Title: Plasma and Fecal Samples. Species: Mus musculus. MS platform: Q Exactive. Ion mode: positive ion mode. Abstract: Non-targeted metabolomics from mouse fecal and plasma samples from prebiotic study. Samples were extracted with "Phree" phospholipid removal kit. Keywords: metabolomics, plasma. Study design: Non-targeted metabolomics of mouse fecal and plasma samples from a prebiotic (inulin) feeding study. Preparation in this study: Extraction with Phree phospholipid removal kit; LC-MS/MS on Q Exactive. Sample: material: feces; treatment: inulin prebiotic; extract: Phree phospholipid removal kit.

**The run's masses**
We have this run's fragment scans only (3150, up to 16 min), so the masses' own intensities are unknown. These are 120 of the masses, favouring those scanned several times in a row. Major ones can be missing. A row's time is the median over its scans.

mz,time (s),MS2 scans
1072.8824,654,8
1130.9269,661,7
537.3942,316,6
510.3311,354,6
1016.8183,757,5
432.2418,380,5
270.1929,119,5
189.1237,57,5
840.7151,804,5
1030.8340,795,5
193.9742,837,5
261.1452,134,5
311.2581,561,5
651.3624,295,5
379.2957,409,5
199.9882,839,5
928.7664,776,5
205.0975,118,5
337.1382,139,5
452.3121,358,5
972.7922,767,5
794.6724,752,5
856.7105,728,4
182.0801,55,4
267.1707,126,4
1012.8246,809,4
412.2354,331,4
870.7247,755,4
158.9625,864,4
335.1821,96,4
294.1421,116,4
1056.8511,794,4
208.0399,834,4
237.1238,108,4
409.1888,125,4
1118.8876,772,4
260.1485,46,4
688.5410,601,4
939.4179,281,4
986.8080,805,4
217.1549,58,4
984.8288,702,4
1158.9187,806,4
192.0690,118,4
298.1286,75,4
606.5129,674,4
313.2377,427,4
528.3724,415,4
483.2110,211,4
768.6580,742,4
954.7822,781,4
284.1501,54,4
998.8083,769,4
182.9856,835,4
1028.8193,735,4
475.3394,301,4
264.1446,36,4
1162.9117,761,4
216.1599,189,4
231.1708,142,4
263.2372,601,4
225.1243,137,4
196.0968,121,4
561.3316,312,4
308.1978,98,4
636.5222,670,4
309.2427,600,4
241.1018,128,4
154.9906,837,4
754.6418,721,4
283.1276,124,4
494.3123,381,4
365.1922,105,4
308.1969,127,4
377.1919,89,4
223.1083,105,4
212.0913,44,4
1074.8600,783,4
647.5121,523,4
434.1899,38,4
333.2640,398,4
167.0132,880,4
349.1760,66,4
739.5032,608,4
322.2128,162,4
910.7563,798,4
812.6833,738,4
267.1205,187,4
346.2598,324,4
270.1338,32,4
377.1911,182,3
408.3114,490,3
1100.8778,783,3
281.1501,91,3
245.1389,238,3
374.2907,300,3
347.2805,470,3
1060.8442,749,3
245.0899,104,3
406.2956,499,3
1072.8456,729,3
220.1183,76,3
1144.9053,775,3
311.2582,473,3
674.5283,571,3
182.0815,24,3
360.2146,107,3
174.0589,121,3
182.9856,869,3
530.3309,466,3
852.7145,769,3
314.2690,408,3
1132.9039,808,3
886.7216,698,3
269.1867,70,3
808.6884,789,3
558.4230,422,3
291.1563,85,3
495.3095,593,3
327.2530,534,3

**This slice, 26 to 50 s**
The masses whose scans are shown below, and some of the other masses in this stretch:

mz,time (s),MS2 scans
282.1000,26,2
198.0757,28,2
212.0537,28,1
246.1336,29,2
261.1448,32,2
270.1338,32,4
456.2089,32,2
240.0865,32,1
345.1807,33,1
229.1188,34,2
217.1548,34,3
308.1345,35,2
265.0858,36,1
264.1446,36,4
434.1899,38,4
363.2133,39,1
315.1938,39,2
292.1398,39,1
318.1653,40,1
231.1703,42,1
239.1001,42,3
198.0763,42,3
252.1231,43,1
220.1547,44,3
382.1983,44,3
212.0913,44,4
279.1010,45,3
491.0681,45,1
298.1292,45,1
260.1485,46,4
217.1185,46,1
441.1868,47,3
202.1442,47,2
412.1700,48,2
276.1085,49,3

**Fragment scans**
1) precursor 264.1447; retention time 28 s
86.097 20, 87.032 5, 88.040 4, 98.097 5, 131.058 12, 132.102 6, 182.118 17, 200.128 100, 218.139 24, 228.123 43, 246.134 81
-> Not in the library, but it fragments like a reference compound (CC(C)CC(NC(C=O)C(O)C(O)C(O)CO)C(=O)O) offset by -30.0106 = -CH2O. Likely C11H21NO6, observed as [M+H]+. Treat the relationship as a lead only.

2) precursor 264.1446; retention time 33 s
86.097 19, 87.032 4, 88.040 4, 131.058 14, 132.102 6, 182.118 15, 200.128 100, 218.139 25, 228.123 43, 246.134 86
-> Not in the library, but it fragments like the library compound (CC(C)CC(NC(C=O)C(O)C(O)C(O)CO)C(=O)O) offset by -30.0106 = -CH2O. Likely C11H21NO6, observed as [M+H]+. The formula is firmer than the structure.

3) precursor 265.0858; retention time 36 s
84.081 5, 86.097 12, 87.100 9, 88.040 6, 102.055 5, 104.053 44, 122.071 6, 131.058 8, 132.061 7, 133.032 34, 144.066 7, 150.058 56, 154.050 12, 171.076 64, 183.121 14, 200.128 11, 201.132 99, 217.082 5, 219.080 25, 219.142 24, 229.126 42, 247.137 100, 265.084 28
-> Neutral losses: CH2O2 to 219.080. C9H17N2O5S+; most likely C9H16N2O5S as [M+H]+. No structure assigned.

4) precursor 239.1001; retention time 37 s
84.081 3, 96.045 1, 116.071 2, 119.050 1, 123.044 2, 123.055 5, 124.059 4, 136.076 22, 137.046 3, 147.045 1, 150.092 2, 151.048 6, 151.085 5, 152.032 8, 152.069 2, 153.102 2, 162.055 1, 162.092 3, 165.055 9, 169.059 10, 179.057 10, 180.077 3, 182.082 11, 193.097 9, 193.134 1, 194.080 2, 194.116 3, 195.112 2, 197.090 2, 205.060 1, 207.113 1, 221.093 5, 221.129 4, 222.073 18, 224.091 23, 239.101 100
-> Neutral losses: NH3 to 222.073. Ion formula C9H16N2NaO4+; adduct and structure open. Likely class: Carboxylic acids and derivatives.

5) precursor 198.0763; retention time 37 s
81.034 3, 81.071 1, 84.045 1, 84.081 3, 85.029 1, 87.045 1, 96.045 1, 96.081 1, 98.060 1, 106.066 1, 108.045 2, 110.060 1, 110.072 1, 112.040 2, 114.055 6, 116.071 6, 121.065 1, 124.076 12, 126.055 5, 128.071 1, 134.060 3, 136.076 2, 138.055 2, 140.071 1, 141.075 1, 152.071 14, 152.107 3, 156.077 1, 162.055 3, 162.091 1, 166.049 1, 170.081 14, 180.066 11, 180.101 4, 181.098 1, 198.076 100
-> Assigned product ions: 170.081 C8H12NO3+, 152.071 C8H10NO2+, 124.076 C7H10NO+. Ion formula C9H12NO4+; adduct and structure open.

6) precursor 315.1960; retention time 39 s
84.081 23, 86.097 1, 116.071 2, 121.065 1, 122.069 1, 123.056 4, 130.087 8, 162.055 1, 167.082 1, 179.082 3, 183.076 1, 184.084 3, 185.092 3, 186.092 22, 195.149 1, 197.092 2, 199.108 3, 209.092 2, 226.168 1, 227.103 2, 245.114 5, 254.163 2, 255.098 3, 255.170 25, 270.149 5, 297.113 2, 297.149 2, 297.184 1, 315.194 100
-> Fragments with one fitting formula: 123.056 C6H7N2O+, 121.065 C8H9O+, 86.097 C5H12N+, 84.081 C5H10N+. Commonly read as 84.081 (lysine or pipecolate immonium), though other structures fit. Formula: undetermined. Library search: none.

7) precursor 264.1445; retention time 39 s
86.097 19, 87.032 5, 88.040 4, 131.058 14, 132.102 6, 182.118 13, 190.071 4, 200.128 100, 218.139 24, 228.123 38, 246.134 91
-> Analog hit: a known compound | CC(C)CC(NC(C=O)C(O)C(O)C(O)CO)C(=O)O | [M+H]+ | delta -30.0106 | -CH2O. That gives C11H21NO6 ([M+H]+). The formula is firmer than the structure.

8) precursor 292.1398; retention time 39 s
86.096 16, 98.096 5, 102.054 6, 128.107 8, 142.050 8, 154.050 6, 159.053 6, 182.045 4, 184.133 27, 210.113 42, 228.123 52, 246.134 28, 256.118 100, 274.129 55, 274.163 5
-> C12H22NO7+; most likely C12H21NO7 as [M+H]+. No structure assigned.

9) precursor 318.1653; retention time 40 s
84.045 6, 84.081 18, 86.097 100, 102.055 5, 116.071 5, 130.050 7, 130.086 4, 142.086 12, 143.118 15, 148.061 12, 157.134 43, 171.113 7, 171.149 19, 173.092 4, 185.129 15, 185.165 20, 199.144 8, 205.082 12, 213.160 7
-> Assigned ions: 185.165 C10H21N2O+, 171.149 C9H19N2O+, 157.134 C8H17N2O+, 86.097 C5H12N+. C13H24N3O6+; most likely C13H23N3O6 as [M+H]+. No structure assigned.

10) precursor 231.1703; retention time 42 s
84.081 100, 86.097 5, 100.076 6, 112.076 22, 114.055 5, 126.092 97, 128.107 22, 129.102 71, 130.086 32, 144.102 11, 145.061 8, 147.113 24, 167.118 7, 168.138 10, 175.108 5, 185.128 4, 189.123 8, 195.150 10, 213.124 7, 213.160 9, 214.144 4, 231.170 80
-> Peaks explained: 129.102 C6H13N2O+, 126.092 C7H12NO+, 84.081 C5H10N+. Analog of Lys-C4:0 (CCCC(=O)NC(CCCCN)C(=O)O); mass difference +14.0157, +CH2. Likely C11H22N2O3, observed as [M+H]+. Treat the relationship as a lead only.

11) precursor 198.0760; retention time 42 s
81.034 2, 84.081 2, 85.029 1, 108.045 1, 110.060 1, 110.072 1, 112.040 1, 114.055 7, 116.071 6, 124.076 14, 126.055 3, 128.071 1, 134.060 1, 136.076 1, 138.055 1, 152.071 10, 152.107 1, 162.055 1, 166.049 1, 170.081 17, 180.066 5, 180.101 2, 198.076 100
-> Ion formula C9H12NO4+; adduct and structure open.

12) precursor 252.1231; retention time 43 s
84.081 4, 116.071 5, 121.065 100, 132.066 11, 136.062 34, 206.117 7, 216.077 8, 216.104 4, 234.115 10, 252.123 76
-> Fragment formulas: 132.066 C5H10NO3+, 121.065 C8H9O+, 116.071 C5H10NO2+, 84.081 C5H10N+. Ion formula C13H18NO4+; adduct and structure open.

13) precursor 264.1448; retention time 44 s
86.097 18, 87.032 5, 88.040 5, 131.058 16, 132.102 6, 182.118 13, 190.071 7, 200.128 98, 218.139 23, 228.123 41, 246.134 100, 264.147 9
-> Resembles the [M+H]+ spectrum of a known compound (CC(C)CC(NC(C=O)C(O)C(O)C(O)CO)C(=O)O, m/z 294.1547); the precursor differs by -CH2O. So [M+H]+ of C11H21NO6. The scaffold is a hypothesis.

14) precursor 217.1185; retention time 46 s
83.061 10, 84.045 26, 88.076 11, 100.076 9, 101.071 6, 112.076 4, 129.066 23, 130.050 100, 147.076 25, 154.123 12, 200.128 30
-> Assigned product ions: 147.076 C5H11N2O3+, 130.050 C5H8NO3+, 129.066 C5H9N2O2+, 84.045 C4H6NO+. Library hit: C(C)CC(=O)NC(CCC(N)=O)C(=O)O; C9H16N2O4; [M+H]+.

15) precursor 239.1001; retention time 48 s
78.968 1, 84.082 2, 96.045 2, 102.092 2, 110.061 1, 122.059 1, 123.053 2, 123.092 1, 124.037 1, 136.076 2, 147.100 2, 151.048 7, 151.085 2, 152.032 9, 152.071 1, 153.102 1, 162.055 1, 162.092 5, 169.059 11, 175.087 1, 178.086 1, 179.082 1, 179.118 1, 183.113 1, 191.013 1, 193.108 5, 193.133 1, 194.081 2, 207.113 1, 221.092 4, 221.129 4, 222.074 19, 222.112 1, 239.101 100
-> Comes out with scan 14, and the two masses fit one molecule, C9H16N2O4, as [M+H]+ there and [M+Na]+ here. The precursor loses H3N (ammonia) to 222.074. Level 3: C9H16N2O4 | [M+Na]+ | CCCC(=O)NC(CCC(N)=O)C(=O)O or isomer

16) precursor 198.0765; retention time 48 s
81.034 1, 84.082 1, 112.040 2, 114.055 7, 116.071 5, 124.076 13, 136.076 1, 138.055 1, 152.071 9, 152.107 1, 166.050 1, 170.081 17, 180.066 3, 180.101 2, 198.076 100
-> Fragments: 170.081 C8H12NO3+, 124.076 C7H10NO+. Ion formula C9H12NO4+; adduct and structure open.
Chance of each structure for C9H13NO5 [M+H-H2O]+: Succinyl-L-proline, O=C(O)CCC(=O)N1CCCC1C(=O)O, p=19%; not listed, p=81%

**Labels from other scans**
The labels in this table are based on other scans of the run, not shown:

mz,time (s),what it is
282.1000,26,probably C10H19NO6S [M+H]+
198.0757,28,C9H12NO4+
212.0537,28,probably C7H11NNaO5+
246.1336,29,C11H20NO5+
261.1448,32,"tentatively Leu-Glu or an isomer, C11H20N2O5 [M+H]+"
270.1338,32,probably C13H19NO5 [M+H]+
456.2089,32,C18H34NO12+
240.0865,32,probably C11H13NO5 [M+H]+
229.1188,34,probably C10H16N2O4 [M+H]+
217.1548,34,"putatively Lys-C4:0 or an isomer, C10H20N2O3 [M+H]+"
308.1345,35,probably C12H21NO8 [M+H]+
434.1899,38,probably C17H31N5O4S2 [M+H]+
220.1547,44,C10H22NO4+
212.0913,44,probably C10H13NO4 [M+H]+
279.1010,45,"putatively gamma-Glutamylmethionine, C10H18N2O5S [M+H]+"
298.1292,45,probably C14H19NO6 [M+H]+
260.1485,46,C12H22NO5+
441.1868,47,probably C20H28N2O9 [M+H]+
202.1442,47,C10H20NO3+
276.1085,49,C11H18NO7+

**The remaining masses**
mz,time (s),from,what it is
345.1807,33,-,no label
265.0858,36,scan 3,probably C9H16N2O5S [M+H]+
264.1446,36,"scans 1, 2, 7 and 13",probably C11H21NO6 [M+H]+
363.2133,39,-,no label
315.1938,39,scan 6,no label
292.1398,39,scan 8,probably C12H21NO7 [M+H]+
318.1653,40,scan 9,probably C13H23N3O6 [M+H]+
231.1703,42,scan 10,probably C11H22N2O3 [M+H]+
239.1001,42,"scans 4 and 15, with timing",probably [M+Na]+ of the molecule that gives 217.1185 (putatively CCCC(=O)NC(CCC(N)=O)C(=O)O)
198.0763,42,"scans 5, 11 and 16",C9H12NO4+
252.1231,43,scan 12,C13H18NO4+
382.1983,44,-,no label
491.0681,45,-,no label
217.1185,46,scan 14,"putatively CCCC(=O)NC(CCC(N)=O)C(=O)O, C9H16N2O4 [M+H]+"
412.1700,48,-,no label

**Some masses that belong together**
- At 46 s, 2 masses probably come from one molecule, putatively CCCC(=O)NC(CCC(N)=O)C(=O)O (C9H16N2O4): 217.1185 [M+H]+ and 239.1001 [M+Na]+.